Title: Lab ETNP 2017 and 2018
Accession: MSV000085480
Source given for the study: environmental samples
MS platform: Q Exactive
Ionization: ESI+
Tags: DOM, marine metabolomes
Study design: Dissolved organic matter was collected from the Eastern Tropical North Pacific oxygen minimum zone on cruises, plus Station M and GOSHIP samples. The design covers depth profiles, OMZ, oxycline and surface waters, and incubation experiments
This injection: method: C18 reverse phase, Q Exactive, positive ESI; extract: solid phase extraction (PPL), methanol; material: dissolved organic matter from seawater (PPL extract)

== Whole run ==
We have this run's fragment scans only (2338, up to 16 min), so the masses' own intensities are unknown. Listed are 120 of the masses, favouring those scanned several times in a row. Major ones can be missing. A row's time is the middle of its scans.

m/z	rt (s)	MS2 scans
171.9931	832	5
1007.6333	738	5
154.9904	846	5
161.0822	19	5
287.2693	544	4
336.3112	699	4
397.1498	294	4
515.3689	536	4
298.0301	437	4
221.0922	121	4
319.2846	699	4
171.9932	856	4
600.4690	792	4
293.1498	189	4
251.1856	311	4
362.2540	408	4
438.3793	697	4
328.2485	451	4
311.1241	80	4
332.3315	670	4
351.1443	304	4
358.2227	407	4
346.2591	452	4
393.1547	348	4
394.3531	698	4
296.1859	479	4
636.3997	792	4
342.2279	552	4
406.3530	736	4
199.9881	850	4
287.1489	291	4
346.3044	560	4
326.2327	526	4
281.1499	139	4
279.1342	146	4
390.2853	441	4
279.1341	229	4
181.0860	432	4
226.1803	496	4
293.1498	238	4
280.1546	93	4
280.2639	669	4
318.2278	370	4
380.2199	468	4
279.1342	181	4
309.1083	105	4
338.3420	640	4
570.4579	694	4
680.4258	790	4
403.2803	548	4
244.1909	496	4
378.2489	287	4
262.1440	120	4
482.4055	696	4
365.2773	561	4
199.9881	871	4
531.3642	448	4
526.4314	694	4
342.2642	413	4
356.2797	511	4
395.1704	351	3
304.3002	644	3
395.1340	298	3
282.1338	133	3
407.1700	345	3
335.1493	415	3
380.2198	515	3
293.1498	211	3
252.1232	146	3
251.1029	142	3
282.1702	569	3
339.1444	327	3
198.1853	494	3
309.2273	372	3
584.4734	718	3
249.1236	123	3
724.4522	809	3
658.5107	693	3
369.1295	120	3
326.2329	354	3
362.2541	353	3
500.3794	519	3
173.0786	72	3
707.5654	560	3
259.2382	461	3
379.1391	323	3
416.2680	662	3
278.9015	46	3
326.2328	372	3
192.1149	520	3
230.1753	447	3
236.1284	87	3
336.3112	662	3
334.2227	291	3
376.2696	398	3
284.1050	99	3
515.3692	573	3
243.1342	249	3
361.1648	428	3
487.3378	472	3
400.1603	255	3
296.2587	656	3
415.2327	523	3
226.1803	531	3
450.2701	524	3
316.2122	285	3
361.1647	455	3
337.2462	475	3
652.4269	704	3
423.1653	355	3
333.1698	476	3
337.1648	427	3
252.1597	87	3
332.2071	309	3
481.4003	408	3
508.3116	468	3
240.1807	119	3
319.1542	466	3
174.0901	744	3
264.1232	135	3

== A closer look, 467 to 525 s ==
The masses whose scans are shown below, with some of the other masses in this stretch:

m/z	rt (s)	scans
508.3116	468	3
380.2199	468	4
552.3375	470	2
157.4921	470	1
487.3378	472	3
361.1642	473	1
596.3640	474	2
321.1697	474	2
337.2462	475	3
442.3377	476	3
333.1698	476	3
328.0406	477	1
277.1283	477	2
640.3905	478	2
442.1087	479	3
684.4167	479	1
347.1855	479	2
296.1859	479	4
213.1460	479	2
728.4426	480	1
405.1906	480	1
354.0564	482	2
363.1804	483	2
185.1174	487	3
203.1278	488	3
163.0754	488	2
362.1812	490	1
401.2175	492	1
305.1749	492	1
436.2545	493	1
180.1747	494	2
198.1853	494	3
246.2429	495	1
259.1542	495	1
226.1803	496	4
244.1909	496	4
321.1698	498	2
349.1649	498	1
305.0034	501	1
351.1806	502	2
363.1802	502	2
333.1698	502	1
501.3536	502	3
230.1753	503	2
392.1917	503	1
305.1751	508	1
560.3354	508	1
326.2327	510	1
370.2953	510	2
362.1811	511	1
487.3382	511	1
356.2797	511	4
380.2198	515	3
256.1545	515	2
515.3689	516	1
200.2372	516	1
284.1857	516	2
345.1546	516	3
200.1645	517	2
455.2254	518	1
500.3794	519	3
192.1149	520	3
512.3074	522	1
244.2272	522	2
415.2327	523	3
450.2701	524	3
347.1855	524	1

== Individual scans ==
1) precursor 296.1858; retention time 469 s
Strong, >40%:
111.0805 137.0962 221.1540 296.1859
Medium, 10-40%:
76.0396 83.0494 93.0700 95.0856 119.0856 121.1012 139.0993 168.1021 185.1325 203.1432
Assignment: Composition C16H26NO4+; not identified further. (p = 0.99). Class: Carboxylic acids and derivatives.
Peak formulas, by exact mass: m/z 296.1859 precursor; m/z 221.1540 C14H21O2+ loss of C2H5NO2; m/z 203.1432 C14H19O+ loss of C2H7NO3; m/z 185.1325 C14H17+; m/z 168.1021 C9H14NO2+; m/z 137.0962 C9H13O+; m/z 121.1012 C9H13+; m/z 119.0856 C9H11+; m/z 111.0805 C7H11O+; m/z 95.0856 C7H11+; m/z 93.0700 C7H9+; m/z 83.0494 C5H7O+; m/z 76.0396 C2H6NO2+

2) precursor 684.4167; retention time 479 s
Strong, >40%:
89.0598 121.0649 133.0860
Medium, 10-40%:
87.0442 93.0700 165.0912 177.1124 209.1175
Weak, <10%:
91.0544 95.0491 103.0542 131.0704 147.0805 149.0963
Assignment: [M+NH4]+ of C32H58O14; best candidate, uncertain: OCCOCCOCCOCCOCCOCCOCCOCCOCCOCCOCCOCCOCCOc1ccccc1. (p = 0.61). Class: Phenol ethers.
Peak formulas, by exact mass: m/z 209.1175 C12H17O3+; m/z 177.1124 C8H17O4+; m/z 165.0912 C10H13O2+; m/z 147.0805 C10H11O+; m/z 133.0860 C6H13O3+; m/z 131.0704 C6H11O3+; m/z 121.0649 C8H9O+; m/z 95.0491 C6H7O+; m/z 93.0700 C7H9+; m/z 91.0544 C7H7+; m/z 89.0598 C4H9O2+; m/z 87.0442 C4H7O2+
Possible structures for C32H58O14 [M+NH4]+ (probability): OCCOCCOCCOCCOCCOCCOCCOCCOCCOCCOCCOCCOCCOc1ccccc1: 0.61; none of these: 0.39

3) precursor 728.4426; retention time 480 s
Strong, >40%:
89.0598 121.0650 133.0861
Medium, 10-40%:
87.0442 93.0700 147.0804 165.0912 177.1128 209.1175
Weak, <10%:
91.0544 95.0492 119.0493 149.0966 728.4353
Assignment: [M+NH4]+ of C34H62O15; best candidate, uncertain: OCCOCCOCCOCCOCCOCCOCCOCCOCCOCCOCCOCCOCCOCCOc1ccccc1. (p = 0.64). Class: Phenol ethers.
Peak formulas, by exact mass: m/z 728.4353 precursor; m/z 209.1175 C12H17O3+; m/z 177.1128 C8H17O4+; m/z 165.0912 C10H13O2+; m/z 147.0804 C10H11O+; m/z 133.0861 C6H13O3+; m/z 121.0650 C8H9O+; m/z 95.0492 C6H7O+; m/z 93.0700 C7H9+; m/z 91.0544 C7H7+; m/z 89.0598 C4H9O2+; m/z 87.0442 C4H7O2+
Possible structures for C34H62O15 [M+NH4]+ (probability): OCCOCCOCCOCCOCCOCCOCCOCCOCCOCCOCCOCCOCCOCCOc1ccccc1: 0.64; none of these: 0.36

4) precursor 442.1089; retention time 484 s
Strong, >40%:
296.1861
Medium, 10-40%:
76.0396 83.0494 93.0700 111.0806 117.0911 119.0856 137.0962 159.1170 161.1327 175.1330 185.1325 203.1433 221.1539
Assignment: Small ions: 161.1327 C12H17+, 159.1170 C12H15+, 137.0962 C9H13O+, 119.0856 C9H11+, 117.0911 C6H13O2+, 111.0806 C7H11O+, 93.0700 C7H9+, 83.0494 C5H7O+, 76.0396 C2H6NO2+. Formula: undetermined. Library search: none.

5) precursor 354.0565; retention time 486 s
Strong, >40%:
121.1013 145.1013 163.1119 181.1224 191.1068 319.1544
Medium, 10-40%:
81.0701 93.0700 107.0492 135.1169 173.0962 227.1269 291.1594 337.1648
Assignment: Small ions: 145.1013 C11H13+, 135.1169 C10H15+, 121.1013 C9H13+, 107.0492 C7H7O+, 93.0700 C7H9+, 81.0701 C6H9+. Ranked ion formulas (unconfirmed): C9H18NNaO10P+, score 0.46; C16H17ClNO4S+, score 0.09. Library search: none.

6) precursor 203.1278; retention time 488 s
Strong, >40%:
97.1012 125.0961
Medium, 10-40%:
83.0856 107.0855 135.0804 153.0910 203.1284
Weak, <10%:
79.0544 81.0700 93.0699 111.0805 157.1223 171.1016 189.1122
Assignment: [M+H]+ of C10H18O4; a weak lead is COC(=O)CCCCCCCC(=O)O or something close to it. (p = 0.52).
Peak formulas, by exact mass: m/z 203.1284 precursor; m/z 171.1016 C9H15O3+ loss of CH4O; m/z 157.1223 C9H17O2+ loss of CH2O2; m/z 153.0910 C9H13O2+; m/z 135.0804 C9H11O+; m/z 125.0961 C8H13O+ loss of C2H6O3; m/z 107.0855 C8H11+; m/z 97.1012 C7H13+; m/z 93.0699 C7H9+; m/z 83.0856 C6H11+; m/z 81.0700 C6H9+; m/z 79.0544 C6H7+
Possible structures for C10H18O4 [M+H]+ (probability): COC(=O)CCCCCCCC(=O)O: 0.39; Sebacic acid, O=C(O)CCCCCCCCC(=O)O: 0.09; none of these: 0.52

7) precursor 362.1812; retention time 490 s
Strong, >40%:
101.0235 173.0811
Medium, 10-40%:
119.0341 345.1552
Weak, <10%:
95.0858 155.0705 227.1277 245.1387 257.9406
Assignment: Composition C16H28NO8+; not identified further. (p = 1.00).
Peak formulas, by exact mass: m/z 345.1552 C16H25O8+ loss of NH3; m/z 245.1387 C12H21O5+; m/z 227.1277 C12H19O4+; m/z 173.0811 C8H13O4+; m/z 155.0705 C8H11O3+; m/z 119.0341 C4H7O4+; m/z 101.0235 C4H5O3+

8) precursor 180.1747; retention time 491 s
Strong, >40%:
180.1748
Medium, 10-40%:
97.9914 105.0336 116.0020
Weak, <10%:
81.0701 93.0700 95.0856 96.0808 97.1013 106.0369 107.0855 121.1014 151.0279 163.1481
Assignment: Composition C12H22N+; not identified further. May be an in-source fragment.

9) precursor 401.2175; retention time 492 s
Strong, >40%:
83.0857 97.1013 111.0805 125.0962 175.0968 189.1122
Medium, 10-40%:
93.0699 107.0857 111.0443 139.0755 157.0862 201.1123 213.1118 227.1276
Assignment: Composition C20H33O8+; not identified further. May be an in-source fragment. (p = 0.96).
Peak formulas, by exact mass: m/z 227.1276 C12H19O4+; m/z 213.1118 C11H17O4+; m/z 201.1123 C10H17O4+; m/z 189.1122 C9H17O4+; m/z 175.0968 C8H15O4+; m/z 157.0862 C8H13O3+; m/z 139.0755 C8H11O2+; m/z 125.0962 C8H13O+; m/z 111.0805 C7H11O+; m/z 111.0443 C6H7O2+; m/z 107.0857 C8H11+; m/z 97.1013 C7H13+; m/z 93.0699 C7H9+; m/z 83.0857 C6H11+

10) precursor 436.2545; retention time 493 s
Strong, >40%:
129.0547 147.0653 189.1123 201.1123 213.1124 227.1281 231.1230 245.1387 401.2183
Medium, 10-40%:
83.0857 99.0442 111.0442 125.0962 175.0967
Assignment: [M+NH4]+ of C20H34O9; best candidate, uncertain: (AA-BD)2 linear, O=C(O)CCCCC(=O)OCCCCOC(=O)CCCCC(=O)OCCCCO. (p = 0.59).
Peak formulas, by exact mass: m/z 401.2183 C20H33O8+ loss of H2O + NH3; m/z 245.1387 C12H21O5+; m/z 231.1230 C11H19O5+; m/z 227.1281 C12H19O4+; m/z 213.1124 C11H17O4+; m/z 201.1123 C10H17O4+; m/z 189.1123 C9H17O4+; m/z 175.0967 C8H15O4+; m/z 147.0653 C6H11O4+; m/z 129.0547 C6H9O3+; m/z 125.0962 C8H13O+; m/z 111.0442 C6H7O2+; m/z 99.0442 C5H7O2+; m/z 83.0857 C6H11+
Possible structures for C20H34O9 [M+NH4]+ (probability): (AA-BD)2 linear, O=C(O)CCCCC(=O)OCCCCOC(=O)CCCCC(=O)OCCCCO: 0.59; none of these: 0.41

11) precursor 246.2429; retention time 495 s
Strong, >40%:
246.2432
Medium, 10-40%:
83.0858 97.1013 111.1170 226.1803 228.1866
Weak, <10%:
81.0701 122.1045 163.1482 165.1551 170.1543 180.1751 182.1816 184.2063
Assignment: Composition C14H32NO2+; not identified further. (p = 0.95). Class: Fatty Acyls. A better scan would help confirm this.
Peak formulas, by exact mass: m/z 246.2432 precursor; m/z 184.2063 C12H26N+ loss of C2H6O2; m/z 180.1751 C12H22N+; m/z 111.1170 C8H15+; m/z 97.1013 C7H13+; m/z 83.0858 C6H11+; m/z 81.0701 C6H9+

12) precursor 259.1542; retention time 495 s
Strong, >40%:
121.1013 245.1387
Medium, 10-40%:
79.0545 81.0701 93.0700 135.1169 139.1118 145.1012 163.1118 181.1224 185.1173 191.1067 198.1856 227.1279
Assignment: C13H23O5+; most likely C13H22O5 as [M+H]+. No structure assigned. (p = 0.96).
Peak formulas, by exact mass: m/z 245.1387 C12H21O5+ loss of CH2; m/z 227.1279 C12H19O4+ loss of CH4O; m/z 191.1067 C12H15O2+; m/z 185.1173 C10H17O3+ loss of C3H6O2; m/z 181.1224 C11H17O2+ loss of C2H6O3; m/z 163.1118 C11H15O+; m/z 145.1012 C11H13+; m/z 139.1118 C9H15O+; m/z 135.1169 C10H15+; m/z 121.1013 C9H13+; m/z 93.0700 C7H9+; m/z 81.0701 C6H9+; m/z 79.0545 C6H7+

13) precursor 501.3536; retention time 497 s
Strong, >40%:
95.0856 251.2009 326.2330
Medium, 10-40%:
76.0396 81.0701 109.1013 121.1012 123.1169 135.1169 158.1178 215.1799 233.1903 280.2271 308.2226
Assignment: C26H49N2O7+; most likely C26H45NO7 as [M+NH4]+. No structure assigned. (p = 0.85). Class: Carboxylic acids and derivatives.
Peak formulas, by exact mass: m/z 326.2330 C18H32NO4+; m/z 308.2226 C18H30NO3+; m/z 280.2271 C17H30NO2+; m/z 251.2009 C16H27O2+; m/z 233.1903 C16H25O+; m/z 215.1799 C16H23+; m/z 158.1178 C8H16NO2+; m/z 135.1169 C10H15+; m/z 123.1169 C9H15+; m/z 121.1012 C9H13+; m/z 109.1013 C8H13+; m/z 95.0856 C7H11+; m/z 81.0701 C6H9+; m/z 76.0396 C2H6NO2+

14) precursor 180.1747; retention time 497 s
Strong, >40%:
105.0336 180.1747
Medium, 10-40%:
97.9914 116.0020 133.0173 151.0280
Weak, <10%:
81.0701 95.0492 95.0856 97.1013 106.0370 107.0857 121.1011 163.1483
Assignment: Best ion formula, uncertain: C12H22N+. A better scan would help confirm this. Some main peaks are unassigned, so the spectrum may be mixed.

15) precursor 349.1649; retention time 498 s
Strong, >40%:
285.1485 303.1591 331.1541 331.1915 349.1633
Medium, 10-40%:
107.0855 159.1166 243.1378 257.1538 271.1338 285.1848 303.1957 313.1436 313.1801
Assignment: C19H25O6+; most likely C19H24O6 as [M+H]+. No structure assigned. (p = 0.86).
Peak formulas, by exact mass: m/z 349.1633 precursor; m/z 331.1541 C19H23O5+ loss of H2O; m/z 313.1436 C19H21O4+ loss of 2 H2O; m/z 303.1591 C18H23O4+ loss of CH2O2; m/z 285.1485 C18H21O3+ loss of CH2O2 + H2O; m/z 271.1338 C17H19O3+ loss of C2H6O3; m/z 257.1538 C17H21O2+ loss of C2H4O4; m/z 243.1378 C16H19O2+; m/z 159.1166 C12H15+; m/z 107.0855 C8H11+

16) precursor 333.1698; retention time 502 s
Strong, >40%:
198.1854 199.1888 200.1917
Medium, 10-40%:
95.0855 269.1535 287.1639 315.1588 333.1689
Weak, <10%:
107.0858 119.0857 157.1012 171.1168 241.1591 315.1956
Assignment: Composition C19H25O5+; not identified further. Some main peaks are unassigned, so the spectrum may be mixed.

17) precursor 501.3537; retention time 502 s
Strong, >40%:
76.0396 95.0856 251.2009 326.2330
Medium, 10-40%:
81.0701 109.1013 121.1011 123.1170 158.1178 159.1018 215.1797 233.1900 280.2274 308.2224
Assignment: C26H49N2O7+; most likely C26H45NO7 as [M+NH4]+. No structure assigned. (p = 0.85). Class: Carboxylic acids and derivatives.
Peak formulas, by exact mass: m/z 326.2330 C18H32NO4+; m/z 308.2224 C18H30NO3+; m/z 280.2274 C17H30NO2+; m/z 251.2009 C16H27O2+; m/z 233.1900 C16H25O+; m/z 215.1797 C16H23+; m/z 159.1018 C8H15O3+; m/z 158.1178 C8H16NO2+; m/z 123.1170 C9H15+; m/z 121.1011 C9H13+; m/z 109.1013 C8H13+; m/z 95.0856 C7H11+; m/z 81.0701 C6H9+; m/z 76.0396 C2H6NO2+

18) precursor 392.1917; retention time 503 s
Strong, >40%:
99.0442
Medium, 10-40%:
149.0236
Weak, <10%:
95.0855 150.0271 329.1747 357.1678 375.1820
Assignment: C17H30NO9+; most likely C17H26O9 as [M+NH4]+. No structure assigned. (p = 0.90). Class: Carboxylic acids and derivatives.
Peak formulas, by exact mass: m/z 149.0236 C8H5O3+; m/z 99.0442 C5H7O2+
Possible structures for C17H26O9 [M+NH4]+ (probability): C=CC(=O)OCCOCCOCCOCCOC(=O)CCOC(=O)C=C (in silico): 0.17; none of these: 0.83

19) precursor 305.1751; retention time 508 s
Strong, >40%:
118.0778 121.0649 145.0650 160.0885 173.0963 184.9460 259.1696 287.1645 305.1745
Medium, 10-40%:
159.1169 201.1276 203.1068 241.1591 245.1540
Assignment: Composition C18H25O4+; not identified further. (p = 0.99).
Peak formulas, by exact mass: m/z 305.1745 precursor; m/z 287.1645 C18H23O3+ loss of H2O; m/z 259.1696 C17H23O2+ loss of CH2O2; m/z 245.1540 C16H21O2+ loss of C2H4O2; m/z 241.1591 C17H21O+ loss of CH2O2 + H2O; m/z 203.1068 C13H15O2+; m/z 201.1276 C14H17O+; m/z 173.0963 C12H13O+; m/z 160.0885 C11H12O+•; m/z 159.1169 C12H15+; m/z 145.0650 C10H9O+; m/z 121.0649 C8H9O+; m/z 118.0778 C9H10+•

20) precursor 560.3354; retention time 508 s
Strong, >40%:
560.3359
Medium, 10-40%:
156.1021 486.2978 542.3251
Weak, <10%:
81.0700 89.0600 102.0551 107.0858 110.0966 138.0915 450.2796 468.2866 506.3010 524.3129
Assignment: Neutral losses: H2O to 542.3251. Ranked ion formulas (unconfirmed): C28H51NO8P+, score 0.84. Top candidate: [M+H]+ of C28H50NO8P. If C28H51NO8P+: peaks explained: 542.3251 C28H49NO7P+, 524.3129 C28H47NO6P+, 486.2978 C25H45NO6P+, 468.2866 C25H43NO5P+, 156.1021 C8H14NO2+, 138.0915 C8H12NO+, 110.0966 C7H12N+, 107.0858 C8H11+, 102.0551 C4H8NO2+, 81.0700 C6H9+. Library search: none.

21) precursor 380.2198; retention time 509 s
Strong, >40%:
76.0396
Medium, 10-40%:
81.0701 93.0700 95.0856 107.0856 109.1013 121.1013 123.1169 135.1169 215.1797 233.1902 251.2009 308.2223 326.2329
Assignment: Best ion formula, uncertain: C19H35KNO4+. Another ion of the same compound would help confirm this. (p = 0.74).
Peak formulas, by exact mass: m/z 326.2329 C18H32NO4+ loss of CH3K; m/z 308.2223 C18H30NO3+; m/z 251.2009 C16H27O2+; m/z 233.1902 C16H25O+; m/z 215.1797 C16H23+; m/z 135.1169 C10H15+; m/z 123.1169 C9H15+; m/z 121.1013 C9H13+; m/z 109.1013 C8H13+; m/z 107.0856 C8H11+; m/z 95.0856 C7H11+; m/z 93.0700 C7H9+; m/z 81.0701 C6H9+; m/z 76.0396 C2H6NO2+

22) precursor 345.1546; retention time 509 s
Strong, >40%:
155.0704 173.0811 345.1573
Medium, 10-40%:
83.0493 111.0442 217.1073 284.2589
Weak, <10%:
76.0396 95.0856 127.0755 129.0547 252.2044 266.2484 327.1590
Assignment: Possibly a dimer of the ion at 173.0811. Ranked ion formulas (unconfirmed): C16H25O8+, score 0.56. Top candidate: [M+H]+ of C16H24O8. If C16H25O8+: fragment formulas: 217.1073 C10H17O5+, 173.0811 C8H13O4+, 155.0704 C8H11O3+, 129.0547 C6H9O3+, 127.0755 C7H11O2+, 111.0442 C6H7O2+, 95.0856 C7H11+, 83.0493 C5H7O+. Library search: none.

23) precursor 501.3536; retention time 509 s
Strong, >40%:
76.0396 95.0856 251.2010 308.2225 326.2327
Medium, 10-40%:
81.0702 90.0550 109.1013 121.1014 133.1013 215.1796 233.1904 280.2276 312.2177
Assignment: C26H49N2O7+; most likely C26H45NO7 as [M+NH4]+. No structure assigned. (p = 0.85). Class: Carboxylic acids and derivatives.
Peak formulas, by exact mass: m/z 326.2327 C18H32NO4+; m/z 312.2177 C17H30NO4+; m/z 308.2225 C18H30NO3+; m/z 280.2276 C17H30NO2+; m/z 251.2010 C16H27O2+; m/z 233.1904 C16H25O+; m/z 215.1796 C16H23+; m/z 133.1013 C10H13+; m/z 121.1014 C9H13+; m/z 109.1013 C8H13+; m/z 95.0856 C7H11+; m/z 90.0550 C3H8NO2+; m/z 81.0702 C6H9+; m/z 76.0396 C2H6NO2+

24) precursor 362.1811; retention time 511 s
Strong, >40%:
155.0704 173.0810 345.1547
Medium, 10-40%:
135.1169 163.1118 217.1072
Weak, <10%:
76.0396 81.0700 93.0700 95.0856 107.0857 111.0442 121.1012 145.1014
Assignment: Composition C16H28NO8+; not identified further. (p = 0.99). Class: Carboxylic acids and derivatives.
Peak formulas, by exact mass: m/z 345.1547 C16H25O8+ loss of NH3; m/z 217.1072 C10H17O5+; m/z 173.0810 C8H13O4+; m/z 163.1118 C11H15O+; m/z 155.0704 C8H11O3+; m/z 145.1014 C11H13+; m/z 135.1169 C10H15+; m/z 121.1012 C9H13+; m/z 111.0442 C6H7O2+; m/z 107.0857 C8H11+; m/z 95.0856 C7H11+; m/z 93.0700 C7H9+; m/z 81.0700 C6H9+

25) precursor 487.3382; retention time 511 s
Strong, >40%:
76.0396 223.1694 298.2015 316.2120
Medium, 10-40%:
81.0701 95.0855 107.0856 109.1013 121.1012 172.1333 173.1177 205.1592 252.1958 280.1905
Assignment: C25H47N2O7+; most likely C25H43NO7 as [M+NH4]+. No structure assigned. (p = 0.95). Class: Carboxylic acids and derivatives.
Peak formulas, by exact mass: m/z 316.2120 C16H30NO5+; m/z 298.2015 C16H28NO4+; m/z 280.1905 C16H26NO3+; m/z 252.1958 C15H26NO2+; m/z 223.1694 C14H23O2+; m/z 205.1592 C14H21O+; m/z 173.1177 C9H17O3+; m/z 172.1333 C9H18NO2+; m/z 121.1012 C9H13+; m/z 109.1013 C8H13+; m/z 107.0856 C8H11+; m/z 95.0855 C7H11+; m/z 81.0701 C6H9+; m/z 76.0396 C2H6NO2+

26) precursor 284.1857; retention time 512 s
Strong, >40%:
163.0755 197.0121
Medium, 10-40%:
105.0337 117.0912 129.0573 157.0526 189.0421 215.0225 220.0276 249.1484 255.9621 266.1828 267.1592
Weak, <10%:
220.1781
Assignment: C15H26NO4+; most likely C15H22O4 as [M+NH4]+. No structure assigned.

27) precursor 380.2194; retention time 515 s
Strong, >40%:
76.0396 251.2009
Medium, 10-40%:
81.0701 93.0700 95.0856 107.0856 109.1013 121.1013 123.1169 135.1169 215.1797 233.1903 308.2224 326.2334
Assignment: Ranked ion formulas (unconfirmed): C17H35NO6P+, score 0.57. Top candidate: [M+H]+ of C17H34NO6P. If C17H35NO6P+: assigned ions: 251.2009 C16H27O2+, 233.1903 C16H25O+, 215.1797 C16H23+, 135.1169 C10H15+, 123.1169 C9H15+, 121.1013 C9H13+, 109.1013 C8H13+, 107.0856 C8H11+, 95.0856 C7H11+, 93.0700 C7H9+, 81.0701 C6H9+, 76.0396 C2H6NO2+. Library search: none.

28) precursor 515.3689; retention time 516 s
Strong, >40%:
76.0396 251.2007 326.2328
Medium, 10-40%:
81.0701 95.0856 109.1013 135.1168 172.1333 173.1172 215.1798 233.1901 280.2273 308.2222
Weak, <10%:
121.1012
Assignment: C27H51N2O7+; most likely C27H47NO7 as [M+NH4]+. No structure assigned. (p = 0.87). Class: Carboxylic acids and derivatives.
Peak formulas, by exact mass: m/z 326.2328 C18H32NO4+; m/z 308.2222 C18H30NO3+; m/z 280.2273 C17H30NO2+; m/z 251.2007 C16H27O2+; m/z 233.1901 C16H25O+; m/z 215.1798 C16H23+; m/z 173.1172 C9H17O3+; m/z 172.1333 C9H18NO2+; m/z 135.1168 C10H15+; m/z 121.1012 C9H13+; m/z 109.1013 C8H13+; m/z 95.0856 C7H11+; m/z 81.0701 C6H9+; m/z 76.0396 C2H6NO2+

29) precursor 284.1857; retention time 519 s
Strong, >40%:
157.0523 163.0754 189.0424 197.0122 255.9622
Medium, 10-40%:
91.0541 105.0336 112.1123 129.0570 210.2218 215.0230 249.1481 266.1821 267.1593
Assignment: C15H26NO4+; most likely C15H22O4 as [M+NH4]+. No structure assigned.

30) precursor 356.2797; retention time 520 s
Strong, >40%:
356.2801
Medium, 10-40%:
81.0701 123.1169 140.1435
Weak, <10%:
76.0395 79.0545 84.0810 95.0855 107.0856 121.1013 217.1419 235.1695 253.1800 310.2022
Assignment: C20H38NO4+; most likely C20H37NO4 as [M+H]+. No structure assigned. (p = 0.85).
Peak formulas, by exact mass: m/z 356.2801 precursor; m/z 253.1800 C15H25O3+; m/z 140.1435 C9H18N+; m/z 123.1169 C9H15+; m/z 121.1013 C9H13+; m/z 107.0856 C8H11+; m/z 95.0855 C7H11+; m/z 84.0810 C5H10N+; m/z 81.0701 C6H9+; m/z 79.0545 C6H7+; m/z 76.0395 C2H6NO2+

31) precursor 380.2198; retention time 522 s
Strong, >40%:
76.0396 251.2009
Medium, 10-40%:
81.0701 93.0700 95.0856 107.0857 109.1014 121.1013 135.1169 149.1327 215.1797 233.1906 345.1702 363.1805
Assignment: Ranked ion formulas (unconfirmed): C17H35NO6P+, score 0.63. Top candidate: [M+H]+ of C17H34NO6P. If C17H35NO6P+: fragment formulas: 251.2009 C16H27O2+, 233.1906 C16H25O+, 215.1797 C16H23+, 149.1327 C11H17+, 135.1169 C10H15+, 121.1013 C9H13+, 109.1014 C8H13+, 107.0857 C8H11+, 95.0856 C7H11+, 93.0700 C7H9+, 81.0701 C6H9+, 76.0396 C2H6NO2+. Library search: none.

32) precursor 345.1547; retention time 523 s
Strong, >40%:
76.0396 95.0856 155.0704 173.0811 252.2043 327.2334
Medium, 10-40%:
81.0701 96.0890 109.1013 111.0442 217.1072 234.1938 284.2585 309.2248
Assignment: Possibly a dimer of the ion at 173.0811. Small ions: 173.0811 C8H13O4+, 155.0704 C8H11O3+, 111.0442 C6H7O2+, 109.1013 C8H13+, 95.0856 C7H11+, 81.0701 C6H9+, 76.0396 C2H6NO2+. Formula: undetermined. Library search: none.

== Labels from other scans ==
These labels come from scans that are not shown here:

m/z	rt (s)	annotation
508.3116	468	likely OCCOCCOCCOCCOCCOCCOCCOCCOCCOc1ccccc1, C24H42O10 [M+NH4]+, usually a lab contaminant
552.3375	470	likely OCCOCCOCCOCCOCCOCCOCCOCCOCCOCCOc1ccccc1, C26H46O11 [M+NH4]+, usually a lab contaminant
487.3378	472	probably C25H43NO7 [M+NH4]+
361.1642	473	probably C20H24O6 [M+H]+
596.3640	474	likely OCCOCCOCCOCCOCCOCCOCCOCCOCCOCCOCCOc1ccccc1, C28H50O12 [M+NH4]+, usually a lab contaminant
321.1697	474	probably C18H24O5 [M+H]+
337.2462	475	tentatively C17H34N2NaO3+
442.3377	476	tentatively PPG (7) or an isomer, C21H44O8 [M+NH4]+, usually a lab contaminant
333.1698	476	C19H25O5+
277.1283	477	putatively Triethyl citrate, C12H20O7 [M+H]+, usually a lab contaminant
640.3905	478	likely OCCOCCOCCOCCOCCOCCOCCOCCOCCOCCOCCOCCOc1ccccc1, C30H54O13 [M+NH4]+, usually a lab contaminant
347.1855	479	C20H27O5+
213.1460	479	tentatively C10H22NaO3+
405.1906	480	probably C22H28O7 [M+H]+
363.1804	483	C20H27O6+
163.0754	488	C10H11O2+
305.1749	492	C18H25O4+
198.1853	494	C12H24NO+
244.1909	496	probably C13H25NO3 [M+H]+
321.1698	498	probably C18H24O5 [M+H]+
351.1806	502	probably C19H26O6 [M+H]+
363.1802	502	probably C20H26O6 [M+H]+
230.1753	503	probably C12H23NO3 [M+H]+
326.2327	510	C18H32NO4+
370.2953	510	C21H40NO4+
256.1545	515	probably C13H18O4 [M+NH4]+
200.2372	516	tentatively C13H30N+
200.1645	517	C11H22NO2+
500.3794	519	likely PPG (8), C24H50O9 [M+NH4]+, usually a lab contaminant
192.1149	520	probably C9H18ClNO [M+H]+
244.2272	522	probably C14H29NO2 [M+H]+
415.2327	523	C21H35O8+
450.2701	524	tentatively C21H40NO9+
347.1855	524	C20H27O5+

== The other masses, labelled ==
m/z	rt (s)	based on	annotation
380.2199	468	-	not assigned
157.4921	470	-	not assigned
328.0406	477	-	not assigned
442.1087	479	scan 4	not assigned
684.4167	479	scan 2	tentatively OCCOCCOCCOCCOCCOCCOCCOCCOCCOCCOCCOCCOCCOc1ccccc1, C32H58O14 [M+NH4]+, usually a lab contaminant
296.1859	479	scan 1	C16H26NO4+
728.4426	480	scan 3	tentatively OCCOCCOCCOCCOCCOCCOCCOCCOCCOCCOCCOCCOCCOCCOc1ccccc1, C34H62O15 [M+NH4]+, usually a lab contaminant
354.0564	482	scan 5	not assigned
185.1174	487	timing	probably [M+H-H2O]+ of the molecule that gives 203.1278 (tentatively COC(=O)CCCCCCCC(=O)O or an isomer)
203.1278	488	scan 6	tentatively COC(=O)CCCCCCCC(=O)O or an isomer, C10H18O4 [M+H]+
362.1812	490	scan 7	C16H28NO8+
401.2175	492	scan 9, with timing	probably [M+H-H2O]+ of the molecule that gives 436.2545 (tentatively (AA-BD)2 linear), usually a lab contaminant
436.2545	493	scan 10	tentatively (AA-BD)2 linear, C20H34O9 [M+NH4]+, usually a lab contaminant
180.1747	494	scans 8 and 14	probably C12H22N+
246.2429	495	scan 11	probably C14H32NO2+
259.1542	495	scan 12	probably C13H22O5 [M+H]+
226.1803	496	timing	probably [M+H-H2O]+ of the molecule that gives 244.1909 (C13H25NO3)
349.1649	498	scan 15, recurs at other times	probably C19H24O6 [M+H]+ (perhaps background, or a peak's tail)
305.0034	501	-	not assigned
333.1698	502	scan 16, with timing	probably [M+H-H2O]+ of the molecule that gives 351.1806 (C19H26O6)
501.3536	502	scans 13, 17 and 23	probably C26H45NO7 [M+NH4]+
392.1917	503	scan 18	probably C17H26O9 [M+NH4]+
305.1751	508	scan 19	C18H25O4+
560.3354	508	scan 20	not assigned
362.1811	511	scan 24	C16H28NO8+
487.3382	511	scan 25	probably C25H43NO7 [M+NH4]+
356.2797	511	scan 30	probably C20H37NO4 [M+H]+
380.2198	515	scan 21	tentatively C19H35KNO4+
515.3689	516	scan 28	probably C27H47NO7 [M+NH4]+
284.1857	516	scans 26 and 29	probably C15H22O4 [M+NH4]+
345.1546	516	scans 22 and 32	not assigned
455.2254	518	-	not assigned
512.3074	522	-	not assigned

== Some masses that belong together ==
- At 488 s, 2 masses probably come from one molecule, tentatively COC(=O)CCCCCCCC(=O)O or an isomer (C10H18O4): 203.1278 [M+H]+ and 185.1174 [M+H-H2O]+.
- At 493 s, 2 masses probably come from one molecule, tentatively (AA-BD)2 linear (C20H34O9), usually a lab contaminant: 436.2545 [M+NH4]+ and 401.2175 [M+H-H2O]+.
- At 496 s, 2 masses probably come from one molecule, C13H25NO3: 244.1909 [M+H]+ and 226.1803 [M+H-H2O]+.
- At 502 s, 2 masses probably come from one molecule, C19H26O6: 351.1806 [M+H]+ and 333.1698 [M+H-H2O]+.